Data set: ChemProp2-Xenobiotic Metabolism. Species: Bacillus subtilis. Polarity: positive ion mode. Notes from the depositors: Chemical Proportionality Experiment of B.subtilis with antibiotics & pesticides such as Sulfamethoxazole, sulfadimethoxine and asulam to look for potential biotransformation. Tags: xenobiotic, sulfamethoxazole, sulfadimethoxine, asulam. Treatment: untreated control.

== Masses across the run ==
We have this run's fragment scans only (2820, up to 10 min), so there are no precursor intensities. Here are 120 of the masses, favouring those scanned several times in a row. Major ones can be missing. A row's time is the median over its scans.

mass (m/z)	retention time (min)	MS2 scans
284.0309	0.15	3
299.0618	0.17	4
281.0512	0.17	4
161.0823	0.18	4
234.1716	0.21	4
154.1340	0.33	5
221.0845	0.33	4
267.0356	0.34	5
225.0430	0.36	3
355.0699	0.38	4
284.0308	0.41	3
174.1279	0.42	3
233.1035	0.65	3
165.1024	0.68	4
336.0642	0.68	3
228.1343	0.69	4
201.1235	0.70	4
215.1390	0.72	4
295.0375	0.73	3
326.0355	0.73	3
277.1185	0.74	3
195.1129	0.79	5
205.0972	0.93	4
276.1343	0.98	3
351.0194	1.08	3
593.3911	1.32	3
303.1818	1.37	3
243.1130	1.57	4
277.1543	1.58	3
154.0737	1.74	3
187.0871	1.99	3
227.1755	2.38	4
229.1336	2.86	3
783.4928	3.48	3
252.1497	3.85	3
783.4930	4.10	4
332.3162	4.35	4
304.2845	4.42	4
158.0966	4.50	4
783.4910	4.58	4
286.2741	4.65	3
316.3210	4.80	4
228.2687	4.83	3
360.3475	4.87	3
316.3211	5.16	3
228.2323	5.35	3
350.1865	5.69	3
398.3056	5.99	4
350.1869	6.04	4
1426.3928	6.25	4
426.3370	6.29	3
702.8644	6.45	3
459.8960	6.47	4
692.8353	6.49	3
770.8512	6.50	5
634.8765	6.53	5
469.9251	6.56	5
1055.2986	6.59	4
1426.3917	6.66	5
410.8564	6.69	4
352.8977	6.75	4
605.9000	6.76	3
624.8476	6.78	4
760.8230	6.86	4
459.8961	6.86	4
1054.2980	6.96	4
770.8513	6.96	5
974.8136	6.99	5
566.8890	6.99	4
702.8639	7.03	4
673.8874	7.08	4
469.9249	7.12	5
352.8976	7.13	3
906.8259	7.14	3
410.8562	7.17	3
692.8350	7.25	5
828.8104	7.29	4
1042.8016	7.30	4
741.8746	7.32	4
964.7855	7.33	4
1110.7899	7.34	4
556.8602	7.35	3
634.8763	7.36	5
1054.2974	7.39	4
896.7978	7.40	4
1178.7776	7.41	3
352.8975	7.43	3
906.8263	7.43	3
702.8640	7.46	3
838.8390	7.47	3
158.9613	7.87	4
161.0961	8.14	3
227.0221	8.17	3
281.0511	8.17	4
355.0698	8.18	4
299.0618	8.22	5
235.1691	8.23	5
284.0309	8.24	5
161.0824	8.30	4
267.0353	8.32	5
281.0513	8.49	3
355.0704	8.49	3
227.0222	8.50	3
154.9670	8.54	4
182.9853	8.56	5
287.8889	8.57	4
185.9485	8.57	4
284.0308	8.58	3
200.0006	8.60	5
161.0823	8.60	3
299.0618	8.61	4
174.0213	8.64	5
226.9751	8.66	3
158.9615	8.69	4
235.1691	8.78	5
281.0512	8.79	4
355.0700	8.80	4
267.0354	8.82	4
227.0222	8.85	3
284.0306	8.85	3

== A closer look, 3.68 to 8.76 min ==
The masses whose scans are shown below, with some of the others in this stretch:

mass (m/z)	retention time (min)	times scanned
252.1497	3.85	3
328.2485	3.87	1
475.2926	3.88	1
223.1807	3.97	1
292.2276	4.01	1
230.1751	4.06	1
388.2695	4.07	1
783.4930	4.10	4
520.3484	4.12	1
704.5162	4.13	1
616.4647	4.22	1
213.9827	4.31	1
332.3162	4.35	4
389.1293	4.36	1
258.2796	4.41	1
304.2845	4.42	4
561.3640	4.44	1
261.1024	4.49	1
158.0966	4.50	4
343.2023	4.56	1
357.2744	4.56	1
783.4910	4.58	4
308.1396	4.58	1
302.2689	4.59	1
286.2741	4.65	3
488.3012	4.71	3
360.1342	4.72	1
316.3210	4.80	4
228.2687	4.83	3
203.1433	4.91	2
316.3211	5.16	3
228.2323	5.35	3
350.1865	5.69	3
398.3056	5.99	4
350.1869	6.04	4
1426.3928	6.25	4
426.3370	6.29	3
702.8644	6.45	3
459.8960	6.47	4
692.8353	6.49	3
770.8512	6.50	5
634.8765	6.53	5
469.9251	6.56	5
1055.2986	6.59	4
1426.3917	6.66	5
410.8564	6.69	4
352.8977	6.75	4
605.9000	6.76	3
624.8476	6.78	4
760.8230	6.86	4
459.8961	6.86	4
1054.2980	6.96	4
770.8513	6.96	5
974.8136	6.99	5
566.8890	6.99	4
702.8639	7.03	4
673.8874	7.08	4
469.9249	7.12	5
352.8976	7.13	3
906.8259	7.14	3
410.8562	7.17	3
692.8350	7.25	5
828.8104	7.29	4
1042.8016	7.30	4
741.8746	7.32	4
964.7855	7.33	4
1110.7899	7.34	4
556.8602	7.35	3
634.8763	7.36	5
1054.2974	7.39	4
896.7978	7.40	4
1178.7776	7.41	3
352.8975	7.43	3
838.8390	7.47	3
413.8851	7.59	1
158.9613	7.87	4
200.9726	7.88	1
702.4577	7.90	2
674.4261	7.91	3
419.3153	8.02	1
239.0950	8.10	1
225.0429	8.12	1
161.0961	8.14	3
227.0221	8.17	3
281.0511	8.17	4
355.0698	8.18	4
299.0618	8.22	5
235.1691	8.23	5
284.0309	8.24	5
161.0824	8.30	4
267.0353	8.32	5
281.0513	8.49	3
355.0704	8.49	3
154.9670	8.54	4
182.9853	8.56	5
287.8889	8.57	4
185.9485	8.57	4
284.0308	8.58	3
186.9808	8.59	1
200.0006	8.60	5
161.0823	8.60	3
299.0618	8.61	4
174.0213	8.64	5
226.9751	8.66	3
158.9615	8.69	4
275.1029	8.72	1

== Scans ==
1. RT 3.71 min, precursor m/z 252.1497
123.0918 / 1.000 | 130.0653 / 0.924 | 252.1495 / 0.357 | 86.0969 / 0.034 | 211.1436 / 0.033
Likely formula C16H17N3 ([M+H]+, ion C16H18N3+). Likely class: Indoles and derivatives.
Fragment ions:
  123.0918 C7H11N2+
  130.0653 C9H8N+
  252.1495 C16H18N3+ (precursor)

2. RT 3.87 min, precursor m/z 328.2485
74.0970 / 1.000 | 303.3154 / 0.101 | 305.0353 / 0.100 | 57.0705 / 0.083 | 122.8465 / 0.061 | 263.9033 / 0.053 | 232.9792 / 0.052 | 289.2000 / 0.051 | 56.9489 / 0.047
Tentatively the lipid FA 15:1 amide of serine (C18H33NO4, [M+H]+). This scan alone may not settle the call.
Fragment ions:
  57.0705 C4H9+
  74.0970 C4H12N+

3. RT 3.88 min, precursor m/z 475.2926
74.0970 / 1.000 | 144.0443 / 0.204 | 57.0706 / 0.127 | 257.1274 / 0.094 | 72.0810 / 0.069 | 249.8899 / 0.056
By mass alone: 144.0443 C9H6NO+, 74.0970 C4H12N+, 72.0810 C4H10N+. No formula scored well. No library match.

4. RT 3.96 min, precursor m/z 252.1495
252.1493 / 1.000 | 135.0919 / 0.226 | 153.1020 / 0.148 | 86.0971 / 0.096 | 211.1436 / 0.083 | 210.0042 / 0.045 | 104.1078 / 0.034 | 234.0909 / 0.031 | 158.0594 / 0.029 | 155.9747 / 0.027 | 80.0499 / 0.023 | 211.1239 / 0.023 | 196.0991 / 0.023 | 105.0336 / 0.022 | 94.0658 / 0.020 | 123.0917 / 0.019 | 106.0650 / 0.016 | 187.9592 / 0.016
The ion is C16H18N3+.

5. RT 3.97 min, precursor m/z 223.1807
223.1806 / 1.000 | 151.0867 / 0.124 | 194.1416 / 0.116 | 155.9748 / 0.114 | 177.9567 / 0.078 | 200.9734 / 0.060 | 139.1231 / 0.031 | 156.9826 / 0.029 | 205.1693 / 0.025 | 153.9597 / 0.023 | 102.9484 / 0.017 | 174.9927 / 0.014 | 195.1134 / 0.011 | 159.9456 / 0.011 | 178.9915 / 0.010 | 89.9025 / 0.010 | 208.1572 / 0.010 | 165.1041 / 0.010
Ion formula probably C13H23N2O+. The call may need more than this one scan.

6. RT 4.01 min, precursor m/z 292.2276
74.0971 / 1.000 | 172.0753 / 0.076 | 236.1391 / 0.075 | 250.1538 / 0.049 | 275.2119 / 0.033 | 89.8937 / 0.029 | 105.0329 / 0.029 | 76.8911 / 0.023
Ion formula probably C18H30NO2+. This scan alone may not settle the call.
Fragment ions:
  74.0971 C4H12N+

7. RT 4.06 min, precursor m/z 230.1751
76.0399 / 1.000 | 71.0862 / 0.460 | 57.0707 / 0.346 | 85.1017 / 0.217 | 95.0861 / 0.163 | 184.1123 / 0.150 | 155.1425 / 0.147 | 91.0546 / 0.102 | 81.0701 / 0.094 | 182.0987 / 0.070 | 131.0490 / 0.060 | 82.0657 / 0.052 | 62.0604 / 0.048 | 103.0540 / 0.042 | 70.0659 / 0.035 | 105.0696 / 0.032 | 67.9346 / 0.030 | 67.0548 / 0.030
[M+H]+ of C12H23NO3; a weak lead is Gly-C10:0, CCCCCCCCCC(=O)NCC(=O)O or something close to it. Likely class: Carboxylic acids and derivatives.
Possible structures for C12H23NO3 [M+H]+ (probability):
  Gly-C10:0, CCCCCCCCCC(=O)NCC(=O)O, p=0.45
  none of these, p=0.55
Fragment ions:
  57.0707 C4H9+
  62.0604 C2H8NO+
  71.0862 C5H11+
  76.0399 C2H6NO2+
  81.0701 C6H9+
  82.0657 C5H8N+
  85.1017 C6H13+
  91.0546 C7H7+
  95.0861 C7H11+
  103.0540 C8H7+
  155.1425 C10H19O+

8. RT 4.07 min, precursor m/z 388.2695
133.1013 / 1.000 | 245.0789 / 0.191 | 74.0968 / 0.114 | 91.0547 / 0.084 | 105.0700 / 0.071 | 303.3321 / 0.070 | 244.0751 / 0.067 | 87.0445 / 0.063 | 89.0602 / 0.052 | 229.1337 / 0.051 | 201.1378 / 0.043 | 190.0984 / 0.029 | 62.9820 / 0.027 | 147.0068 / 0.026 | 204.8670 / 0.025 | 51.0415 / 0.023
Ion formula probably C20H38NO6+.
Possible structures for C20H34O6 [M+NH4]+ (probability):
  CC(C)c1ccc(COCCOCCOCCOCCOCCO)cc1 (in silico), p=0.13
  none of these, p=0.87
Fragment ions:
  87.0445 C4H7O2+
  89.0602 C4H9O2+
  91.0547 C7H7+
  105.0700 C8H9+
  133.1013 C10H13+

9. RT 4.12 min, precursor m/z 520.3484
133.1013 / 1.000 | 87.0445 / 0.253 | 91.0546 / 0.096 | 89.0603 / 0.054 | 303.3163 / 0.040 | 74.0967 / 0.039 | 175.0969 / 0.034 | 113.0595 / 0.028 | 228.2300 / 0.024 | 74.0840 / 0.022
Ion formula probably C26H50NO9+.
Fragment ions:
  87.0445 C4H7O2+
  89.0603 C4H9O2+
  91.0546 C7H7+
  133.1013 C10H13+

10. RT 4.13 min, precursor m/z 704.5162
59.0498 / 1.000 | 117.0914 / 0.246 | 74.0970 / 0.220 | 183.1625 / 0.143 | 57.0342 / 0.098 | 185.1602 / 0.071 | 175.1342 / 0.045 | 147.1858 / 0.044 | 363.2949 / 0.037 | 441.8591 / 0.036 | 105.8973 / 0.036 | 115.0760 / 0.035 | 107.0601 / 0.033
Ion formula probably C34H74NO13+. Likely class: Organooxygen compounds.
Fragment ions:
  57.0342 C3H5O+
  59.0498 C3H7O+
  117.0914 C6H13O2+

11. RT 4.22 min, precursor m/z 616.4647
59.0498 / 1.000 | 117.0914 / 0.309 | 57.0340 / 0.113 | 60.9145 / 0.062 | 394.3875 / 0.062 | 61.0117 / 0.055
[M+NH4]+ of C30H62O11, probably PPG (10), CC(O)COC(C)COC(C)COC(C)COC(C)COC(C)COC(C)COC(C)COC(C)COC(C)CO. Likely class: Organooxygen compounds.
Possible structures for C30H62O11 [M+NH4]+ (probability):
  PPG (10), CC(O)COC(C)COC(C)COC(C)COC(C)COC(C)COC(C)COC(C)COC(C)COC(C)CO, p=0.79
  CC(O)COC(C)COC(C)COC(C)COC(C)COCC(C)OCC(C)OCC(C)OCC(C)OCC(C)O, p=0.06
  none of these, p=0.15
Fragment ions:
  57.0340 C3H5O+
  59.0498 C3H7O+
  117.0914 C6H13O2+

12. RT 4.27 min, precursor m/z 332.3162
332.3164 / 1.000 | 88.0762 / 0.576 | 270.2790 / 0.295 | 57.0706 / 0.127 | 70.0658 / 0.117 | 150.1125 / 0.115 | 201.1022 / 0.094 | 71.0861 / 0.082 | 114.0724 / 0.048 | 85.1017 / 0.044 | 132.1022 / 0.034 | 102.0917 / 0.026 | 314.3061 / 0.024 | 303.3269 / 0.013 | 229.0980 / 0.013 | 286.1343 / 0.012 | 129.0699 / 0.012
Likely formula C19H41NO3 ([M+H]+, ion C19H42NO3+).
Possible structures for C19H41NO3 [M+H]+ (probability):
  CCCCCCCCCCCCCN(CCO)CCOCCO (in silico), p=0.20
  none of these, p=0.80
Fragment ions:
  57.0706 C4H9+
  70.0658 C4H8N+
  71.0861 C5H11+
  85.1017 C6H13+
  88.0762 C4H10NO+
  102.0917 C5H12NO+
  132.1022 C6H14NO2+
  150.1125 C6H16NO3+
  270.2790 C17H36NO+
  314.3061 C19H40NO2+
  332.3164 C19H42NO3+ (precursor)

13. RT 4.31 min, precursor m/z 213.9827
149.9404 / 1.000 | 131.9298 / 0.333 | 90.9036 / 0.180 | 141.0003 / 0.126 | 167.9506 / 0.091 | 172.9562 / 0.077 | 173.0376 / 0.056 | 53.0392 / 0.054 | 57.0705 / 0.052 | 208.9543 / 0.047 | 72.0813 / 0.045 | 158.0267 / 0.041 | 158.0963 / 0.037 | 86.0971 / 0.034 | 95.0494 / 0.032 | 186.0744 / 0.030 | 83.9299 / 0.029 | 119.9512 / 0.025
Likely inorganic or metal-containing ion. This scan alone may not settle the call.

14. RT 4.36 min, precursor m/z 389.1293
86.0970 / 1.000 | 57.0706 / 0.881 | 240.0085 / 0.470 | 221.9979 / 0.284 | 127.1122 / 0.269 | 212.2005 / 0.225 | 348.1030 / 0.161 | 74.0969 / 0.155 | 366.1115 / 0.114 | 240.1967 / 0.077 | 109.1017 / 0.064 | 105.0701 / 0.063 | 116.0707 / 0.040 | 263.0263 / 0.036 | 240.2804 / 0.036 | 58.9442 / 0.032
By mass alone: 127.1122 C8H15O+, 109.1017 C8H13+, 105.0701 C8H9+, 86.0970 C5H12N+, 74.0969 C4H12N+. Commonly read as 86.0970 (leucine or isoleucine immonium), though other structures fit. No formula scored well. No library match.

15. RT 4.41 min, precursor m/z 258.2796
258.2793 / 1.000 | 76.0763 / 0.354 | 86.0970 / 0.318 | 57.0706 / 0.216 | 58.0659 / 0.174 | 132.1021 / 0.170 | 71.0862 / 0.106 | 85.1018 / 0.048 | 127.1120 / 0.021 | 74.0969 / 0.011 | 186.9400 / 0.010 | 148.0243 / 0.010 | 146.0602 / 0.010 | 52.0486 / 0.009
Likely formula C16H35NO ([M+H]+, ion C16H36NO+).
Fragment ions:
  57.0706 C4H9+
  58.0659 C3H8N+
  71.0862 C5H11+
  76.0763 C3H10NO+
  85.1018 C6H13+
  86.0970 C5H12N+
  127.1120 C8H15O+
  258.2793 C16H36NO+ (precursor)

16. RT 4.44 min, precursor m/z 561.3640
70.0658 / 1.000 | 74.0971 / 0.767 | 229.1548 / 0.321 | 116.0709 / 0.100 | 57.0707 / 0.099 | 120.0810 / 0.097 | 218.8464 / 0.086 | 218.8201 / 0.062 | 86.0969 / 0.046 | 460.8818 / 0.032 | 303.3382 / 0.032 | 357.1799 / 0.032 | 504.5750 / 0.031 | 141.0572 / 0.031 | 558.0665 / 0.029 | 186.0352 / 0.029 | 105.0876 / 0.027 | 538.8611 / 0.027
By mass alone: 120.0810 C8H10N+, 116.0709 C5H10NO2+. No formula scored well. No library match.

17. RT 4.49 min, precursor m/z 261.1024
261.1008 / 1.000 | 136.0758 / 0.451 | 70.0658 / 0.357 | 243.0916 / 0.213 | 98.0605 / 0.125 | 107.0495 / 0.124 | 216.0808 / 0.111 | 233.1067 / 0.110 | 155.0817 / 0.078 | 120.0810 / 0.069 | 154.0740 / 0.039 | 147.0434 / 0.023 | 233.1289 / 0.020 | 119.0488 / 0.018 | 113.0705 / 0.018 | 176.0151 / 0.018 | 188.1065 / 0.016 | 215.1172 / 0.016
Mass differences fit H2O to 243.0916, CO to 233.1067, CH3NO to 216.0808. By mass alone: 155.0817 C7H11N2O2+, 136.0758 C8H10NO+, 120.0810 C8H10N+, 107.0495 C7H7O+, 98.0605 C5H8NO+. Commonly read as 136.0758 (tyrosine immonium), 120.0810 (phenylalanine immonium), though other structures fit. No formula scored well. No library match.

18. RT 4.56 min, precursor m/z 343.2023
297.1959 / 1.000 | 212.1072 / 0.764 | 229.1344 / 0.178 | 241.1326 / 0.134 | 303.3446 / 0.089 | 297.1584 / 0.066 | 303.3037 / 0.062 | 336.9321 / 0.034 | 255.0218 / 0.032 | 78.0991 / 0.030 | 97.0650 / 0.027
Ion formula probably C20H27N2O3+.
Fragment ions:
  212.1072 C14H14NO+
  229.1344 C14H17N2O+
  297.1959 C19H25N2O+

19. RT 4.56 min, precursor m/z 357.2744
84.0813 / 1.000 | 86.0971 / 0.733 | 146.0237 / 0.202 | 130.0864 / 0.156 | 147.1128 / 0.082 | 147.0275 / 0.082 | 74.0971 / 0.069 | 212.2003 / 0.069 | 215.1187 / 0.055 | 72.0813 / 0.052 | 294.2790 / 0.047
By mass alone: 147.1128 C6H15N2O2+, 130.0864 C6H12NO2+, 84.0813 C5H10N+, 72.0813 C4H10N+. Commonly read as 84.0813 (lysine or pipecolate immonium), though other structures fit. No formula scored well. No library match.

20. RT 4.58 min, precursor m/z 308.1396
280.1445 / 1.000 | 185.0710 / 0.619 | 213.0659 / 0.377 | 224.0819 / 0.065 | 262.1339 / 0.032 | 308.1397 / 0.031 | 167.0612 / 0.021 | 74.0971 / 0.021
Likely CC(C)CC(NC(=O)c1cc2c(cn1)[nH]c1ccccc12)C(=O)O or a close isomer (C18H19N3O3, [M+H-H2O]+).
Fragment ions:
  185.0710 C11H9N2O+
  213.0659 C12H9N2O2+
  224.0819 C13H10N3O+
  280.1445 C17H18N3O+
  308.1397 C18H18N3O2+ (precursor)

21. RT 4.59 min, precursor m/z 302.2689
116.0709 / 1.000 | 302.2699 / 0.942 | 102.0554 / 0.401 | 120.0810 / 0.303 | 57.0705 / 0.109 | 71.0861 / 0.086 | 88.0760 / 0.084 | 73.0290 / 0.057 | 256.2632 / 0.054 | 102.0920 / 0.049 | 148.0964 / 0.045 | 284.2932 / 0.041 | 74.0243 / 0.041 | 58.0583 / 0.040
Likely CCCCCCCCCCCCCNC(C(=O)O)C(C)O or a close isomer (C17H35NO3, [M+H]+).
Fragment ions:
  57.0705 C4H9+
  71.0861 C5H11+
  73.0290 C3H5O2+
  74.0243 C2H4NO2+
  88.0760 C4H10NO+
  102.0554 C4H8NO2+
  102.0920 C5H12NO+
  116.0709 C5H10NO2+
  120.0810 C8H10N+
  148.0964 C6H14NO3+
  256.2632 C16H34NO+
  302.2699 C17H36NO3+ (precursor)

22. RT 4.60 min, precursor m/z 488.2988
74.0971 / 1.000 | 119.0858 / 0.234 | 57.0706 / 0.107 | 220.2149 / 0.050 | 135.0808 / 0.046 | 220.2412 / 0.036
Ion formula probably C21H47NO9P+. Another ion of the same compound would help confirm this.
Fragment ions:
  57.0706 C4H9+
  119.0858 C9H11+
  135.0808 C9H11O+

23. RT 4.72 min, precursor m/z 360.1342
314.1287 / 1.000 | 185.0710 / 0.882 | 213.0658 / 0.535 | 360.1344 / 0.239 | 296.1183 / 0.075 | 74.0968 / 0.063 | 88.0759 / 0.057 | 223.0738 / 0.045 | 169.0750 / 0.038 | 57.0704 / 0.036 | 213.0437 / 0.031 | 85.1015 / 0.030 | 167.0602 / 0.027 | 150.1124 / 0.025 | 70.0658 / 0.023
[M+H]+ of C21H17N3O3, probably O=C(NC(Cc1ccccc1)C(=O)O)c1nccc2c1[nH]c1ccccc12. Likely class: Carboxylic acids and derivatives.
Possible structures for C21H17N3O3 [M+H]+ (probability):
  O=C(NC(Cc1ccccc1)C(=O)O)c1nccc2c1[nH]c1ccccc12, p=0.74
  none of these, p=0.26
Fragment ions:
  185.0710 C11H9N2O+
  213.0658 C12H9N2O2+
  296.1183 C20H14N3+
  314.1287 C20H16N3O+
  360.1344 C21H18N3O3+ (precursor)

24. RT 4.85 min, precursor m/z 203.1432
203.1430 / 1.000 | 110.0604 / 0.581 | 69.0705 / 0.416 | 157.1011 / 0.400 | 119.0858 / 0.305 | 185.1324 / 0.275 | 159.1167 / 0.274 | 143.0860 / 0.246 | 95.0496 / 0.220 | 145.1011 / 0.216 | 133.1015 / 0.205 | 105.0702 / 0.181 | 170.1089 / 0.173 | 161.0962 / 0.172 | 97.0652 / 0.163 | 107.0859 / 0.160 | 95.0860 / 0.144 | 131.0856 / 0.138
The ion is C14H19O+.
Fragment ions:
  69.0705 C5H9+
  95.0496 C6H7O+
  95.0860 C7H11+
  97.0652 C6H9O+
  105.0702 C8H9+
  107.0859 C8H11+
  119.0858 C9H11+
  131.0856 C10H11+
  133.1015 C10H13+
  143.0860 C11H11+
  145.1011 C11H13+
  157.1011 C12H13+
  159.1167 C12H15+
  161.0962 C11H13O+
  170.1089 C13H14+•
  185.1324 C14H17+
  203.1430 C14H19O+ (precursor)

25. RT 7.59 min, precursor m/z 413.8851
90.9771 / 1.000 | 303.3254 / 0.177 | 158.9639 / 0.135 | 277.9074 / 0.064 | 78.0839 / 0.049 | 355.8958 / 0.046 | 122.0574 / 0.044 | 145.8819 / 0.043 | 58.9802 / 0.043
Likely inorganic or metal-containing ion.

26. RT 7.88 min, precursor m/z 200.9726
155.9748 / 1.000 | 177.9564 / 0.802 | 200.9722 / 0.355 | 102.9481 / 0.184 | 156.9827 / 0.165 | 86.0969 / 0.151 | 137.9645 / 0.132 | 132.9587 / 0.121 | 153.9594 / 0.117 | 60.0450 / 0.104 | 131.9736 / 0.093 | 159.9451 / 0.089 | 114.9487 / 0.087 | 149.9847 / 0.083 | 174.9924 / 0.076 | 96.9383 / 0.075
Likely inorganic or metal-containing ion.

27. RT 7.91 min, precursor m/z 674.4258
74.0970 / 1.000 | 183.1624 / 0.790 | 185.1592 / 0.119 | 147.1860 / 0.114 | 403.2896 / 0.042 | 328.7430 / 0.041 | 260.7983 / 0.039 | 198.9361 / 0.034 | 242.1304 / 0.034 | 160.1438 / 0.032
By mass alone: 74.0970 C4H12N+. Candidate ion formulas, none certain: C38H60NO9+, score 0.22. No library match.

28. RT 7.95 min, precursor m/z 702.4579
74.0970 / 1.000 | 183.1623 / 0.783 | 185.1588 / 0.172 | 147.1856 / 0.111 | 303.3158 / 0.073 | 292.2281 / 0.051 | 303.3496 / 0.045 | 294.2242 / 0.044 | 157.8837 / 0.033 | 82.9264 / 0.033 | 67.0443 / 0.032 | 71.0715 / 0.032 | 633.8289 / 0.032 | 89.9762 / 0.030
Candidate ion formulas, none certain: C40H64NO9+, score 0.52. If right, neutral C40H63NO9, [M+H]+. Assuming C40H64NO9+: fragment formulas: 292.2281 C18H30NO2+, 74.0970 C4H12N+. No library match.

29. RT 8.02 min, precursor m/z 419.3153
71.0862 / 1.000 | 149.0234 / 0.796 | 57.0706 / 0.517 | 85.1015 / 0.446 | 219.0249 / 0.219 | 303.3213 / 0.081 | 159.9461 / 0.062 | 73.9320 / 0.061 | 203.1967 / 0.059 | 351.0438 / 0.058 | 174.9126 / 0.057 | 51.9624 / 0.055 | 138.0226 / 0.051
Likely formula C26H42O4 ([M+H]+, ion C26H43O4+). Likely class: Benzene and substituted derivatives.
Fragment ions:
  57.0706 C4H9+
  71.0862 C5H11+
  85.1015 C6H13+
  149.0234 C8H5O3+

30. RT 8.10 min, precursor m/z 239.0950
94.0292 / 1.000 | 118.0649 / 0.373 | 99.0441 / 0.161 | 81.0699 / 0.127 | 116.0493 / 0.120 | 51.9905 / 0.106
By mass alone: 118.0649 C8H8N+, 116.0493 C8H6N+, 94.0292 C5H4NO+, 81.0699 C6H9+. Candidate ion formulas, none certain: C12H16ClN2O+, score 0.08. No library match.

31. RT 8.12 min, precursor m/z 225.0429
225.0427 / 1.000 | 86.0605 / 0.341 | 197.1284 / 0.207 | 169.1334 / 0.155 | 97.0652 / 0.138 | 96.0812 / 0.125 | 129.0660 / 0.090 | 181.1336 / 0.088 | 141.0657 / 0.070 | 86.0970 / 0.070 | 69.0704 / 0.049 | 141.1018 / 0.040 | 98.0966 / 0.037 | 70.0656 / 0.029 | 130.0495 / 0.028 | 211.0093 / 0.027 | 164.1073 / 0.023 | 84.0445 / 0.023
By mass alone: 97.0652 C6H9O+, 86.0605 C4H8NO+, 84.0445 C4H6NO+, 70.0656 C4H8N+, 69.0704 C5H9+. No formula scored well. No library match.

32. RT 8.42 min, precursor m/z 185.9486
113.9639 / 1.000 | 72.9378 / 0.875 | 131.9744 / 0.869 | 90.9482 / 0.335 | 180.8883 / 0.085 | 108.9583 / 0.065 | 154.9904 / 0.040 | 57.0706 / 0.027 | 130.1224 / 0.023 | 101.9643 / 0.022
Likely inorganic or metal-containing ion.

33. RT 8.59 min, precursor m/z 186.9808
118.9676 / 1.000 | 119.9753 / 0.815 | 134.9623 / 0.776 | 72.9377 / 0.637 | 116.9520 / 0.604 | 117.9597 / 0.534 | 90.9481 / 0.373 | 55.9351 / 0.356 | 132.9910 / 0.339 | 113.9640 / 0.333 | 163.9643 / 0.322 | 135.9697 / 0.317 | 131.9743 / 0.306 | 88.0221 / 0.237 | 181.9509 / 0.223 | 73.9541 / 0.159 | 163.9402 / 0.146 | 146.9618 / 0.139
Likely inorganic or metal-containing ion.

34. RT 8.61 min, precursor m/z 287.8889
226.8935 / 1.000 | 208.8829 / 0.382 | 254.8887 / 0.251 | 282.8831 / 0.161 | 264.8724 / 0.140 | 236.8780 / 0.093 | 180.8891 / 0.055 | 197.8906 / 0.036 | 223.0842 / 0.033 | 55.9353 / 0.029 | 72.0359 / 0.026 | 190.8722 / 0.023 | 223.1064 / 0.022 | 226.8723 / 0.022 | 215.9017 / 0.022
Likely inorganic or metal-containing ion.

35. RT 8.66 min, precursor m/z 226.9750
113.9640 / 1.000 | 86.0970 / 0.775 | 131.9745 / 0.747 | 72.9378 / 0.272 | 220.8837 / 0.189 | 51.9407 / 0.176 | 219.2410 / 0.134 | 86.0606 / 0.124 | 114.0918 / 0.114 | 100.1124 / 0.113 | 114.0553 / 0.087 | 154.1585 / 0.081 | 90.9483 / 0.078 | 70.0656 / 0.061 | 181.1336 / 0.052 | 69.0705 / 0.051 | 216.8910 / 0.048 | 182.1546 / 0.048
Likely inorganic or metal-containing ion. This scan alone may not settle the call.

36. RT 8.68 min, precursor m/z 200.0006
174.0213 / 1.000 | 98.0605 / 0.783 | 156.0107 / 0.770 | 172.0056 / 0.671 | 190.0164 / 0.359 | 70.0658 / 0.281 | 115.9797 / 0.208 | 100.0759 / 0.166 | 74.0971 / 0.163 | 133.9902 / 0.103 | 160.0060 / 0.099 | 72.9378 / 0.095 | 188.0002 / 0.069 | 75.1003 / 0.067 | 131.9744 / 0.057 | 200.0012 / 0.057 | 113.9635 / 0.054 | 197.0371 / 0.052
Likely iron adduct ion: FeC6H10NO3+.

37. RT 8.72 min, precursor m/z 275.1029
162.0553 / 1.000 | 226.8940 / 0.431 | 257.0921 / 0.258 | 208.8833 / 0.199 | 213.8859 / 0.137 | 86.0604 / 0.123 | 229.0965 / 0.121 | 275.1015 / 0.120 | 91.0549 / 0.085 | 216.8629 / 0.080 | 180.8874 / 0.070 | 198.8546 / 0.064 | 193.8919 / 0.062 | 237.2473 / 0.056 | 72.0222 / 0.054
Mass differences fit H2O to 257.0921. By mass alone: 86.0604 C4H8NO+. No formula scored well. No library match.

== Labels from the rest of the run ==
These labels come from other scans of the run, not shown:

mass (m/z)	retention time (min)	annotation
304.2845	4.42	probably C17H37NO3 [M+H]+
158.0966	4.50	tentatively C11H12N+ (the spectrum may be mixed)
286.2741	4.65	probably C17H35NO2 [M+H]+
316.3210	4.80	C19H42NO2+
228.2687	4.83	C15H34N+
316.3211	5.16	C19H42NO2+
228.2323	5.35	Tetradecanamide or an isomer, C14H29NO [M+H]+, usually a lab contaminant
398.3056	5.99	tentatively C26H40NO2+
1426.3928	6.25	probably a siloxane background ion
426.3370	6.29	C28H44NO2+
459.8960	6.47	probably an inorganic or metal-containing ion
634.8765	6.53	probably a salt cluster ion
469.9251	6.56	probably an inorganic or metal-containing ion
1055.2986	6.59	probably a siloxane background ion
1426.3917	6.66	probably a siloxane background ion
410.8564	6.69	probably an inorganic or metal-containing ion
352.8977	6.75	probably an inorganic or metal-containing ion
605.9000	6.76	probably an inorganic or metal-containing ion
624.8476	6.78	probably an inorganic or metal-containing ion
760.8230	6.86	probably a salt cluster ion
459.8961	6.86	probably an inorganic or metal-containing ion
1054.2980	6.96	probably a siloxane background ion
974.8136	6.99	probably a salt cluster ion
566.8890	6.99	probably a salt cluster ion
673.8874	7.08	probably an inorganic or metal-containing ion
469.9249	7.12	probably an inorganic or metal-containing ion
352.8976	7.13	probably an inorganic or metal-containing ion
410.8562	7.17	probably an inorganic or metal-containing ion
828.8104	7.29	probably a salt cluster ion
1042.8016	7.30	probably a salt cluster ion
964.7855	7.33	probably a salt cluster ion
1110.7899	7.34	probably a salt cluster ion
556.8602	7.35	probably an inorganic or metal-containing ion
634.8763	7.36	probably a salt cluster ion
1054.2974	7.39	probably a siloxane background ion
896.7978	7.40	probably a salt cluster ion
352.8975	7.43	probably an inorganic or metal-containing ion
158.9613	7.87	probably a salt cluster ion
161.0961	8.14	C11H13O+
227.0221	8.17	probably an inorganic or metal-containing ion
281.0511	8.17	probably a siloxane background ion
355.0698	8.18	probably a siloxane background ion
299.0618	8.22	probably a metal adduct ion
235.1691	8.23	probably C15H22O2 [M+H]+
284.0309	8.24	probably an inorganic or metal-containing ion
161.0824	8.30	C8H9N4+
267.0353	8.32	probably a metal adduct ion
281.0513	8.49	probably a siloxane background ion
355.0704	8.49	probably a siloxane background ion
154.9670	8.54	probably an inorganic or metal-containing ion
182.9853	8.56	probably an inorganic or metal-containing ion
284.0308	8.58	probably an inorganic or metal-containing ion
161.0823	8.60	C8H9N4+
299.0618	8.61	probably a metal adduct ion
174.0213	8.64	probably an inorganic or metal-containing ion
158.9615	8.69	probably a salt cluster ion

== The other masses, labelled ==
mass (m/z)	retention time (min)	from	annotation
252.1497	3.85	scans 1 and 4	probably C16H17N3 [M+H]+
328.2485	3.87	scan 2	tentatively FA 15:1 amide of serine, C18H33NO4 [M+H]+
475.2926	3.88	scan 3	unlabelled
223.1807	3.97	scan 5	tentatively C13H23N2O+
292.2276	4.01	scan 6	tentatively C18H30NO2+
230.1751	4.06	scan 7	tentatively Gly-C10:0 or an isomer, C12H23NO3 [M+H]+
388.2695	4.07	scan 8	tentatively C20H38NO6+
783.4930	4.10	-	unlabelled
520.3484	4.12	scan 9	tentatively C26H50NO9+
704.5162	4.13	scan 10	tentatively C34H74NO13+
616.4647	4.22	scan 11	likely PPG (10), C30H62O11 [M+NH4]+, usually a lab contaminant
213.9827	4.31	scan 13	probably an inorganic or metal-containing ion
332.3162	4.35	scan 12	probably C19H41NO3 [M+H]+
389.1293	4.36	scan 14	unlabelled
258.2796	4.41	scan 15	probably C16H35NO [M+H]+
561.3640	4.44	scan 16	unlabelled
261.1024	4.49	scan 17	unlabelled
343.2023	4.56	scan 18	tentatively C20H27N2O3+
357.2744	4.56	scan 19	unlabelled
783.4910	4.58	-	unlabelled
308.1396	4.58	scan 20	likely CC(C)CC(NC(=O)c1cc2c(cn1)[nH]c1ccccc12)C(=O)O or an isomer, C18H19N3O3 [M+H-H2O]+
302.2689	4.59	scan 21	likely CCCCCCCCCCCCCNC(C(=O)O)C(C)O or an isomer, C17H35NO3 [M+H]+
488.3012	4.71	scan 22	tentatively C21H47NO9P+
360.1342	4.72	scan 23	likely O=C(NC(Cc1ccccc1)C(=O)O)c1nccc2c1[nH]c1ccccc12, C21H17N3O3 [M+H]+
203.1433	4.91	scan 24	C14H19O+
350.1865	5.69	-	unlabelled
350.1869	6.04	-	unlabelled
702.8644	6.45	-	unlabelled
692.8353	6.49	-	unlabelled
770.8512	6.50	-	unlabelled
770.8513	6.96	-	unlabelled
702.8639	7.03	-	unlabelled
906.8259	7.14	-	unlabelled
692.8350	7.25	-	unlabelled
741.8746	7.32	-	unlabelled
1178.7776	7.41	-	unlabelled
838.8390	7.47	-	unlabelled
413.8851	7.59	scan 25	probably an inorganic or metal-containing ion
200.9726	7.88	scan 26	probably an inorganic or metal-containing ion
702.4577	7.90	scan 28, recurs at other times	unlabelled (perhaps background, or a peak's tail)
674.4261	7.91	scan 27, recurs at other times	unlabelled (perhaps background, or a peak's tail)
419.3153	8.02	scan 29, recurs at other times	probably C26H42O4 [M+H]+ (perhaps background, or a peak's tail)
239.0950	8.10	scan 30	unlabelled
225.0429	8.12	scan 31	unlabelled
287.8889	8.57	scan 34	probably an inorganic or metal-containing ion
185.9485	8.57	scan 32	probably an inorganic or metal-containing ion
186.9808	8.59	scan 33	probably an inorganic or metal-containing ion
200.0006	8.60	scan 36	probably an iron adduct ion
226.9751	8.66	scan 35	probably an inorganic or metal-containing ion
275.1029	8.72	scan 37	unlabelled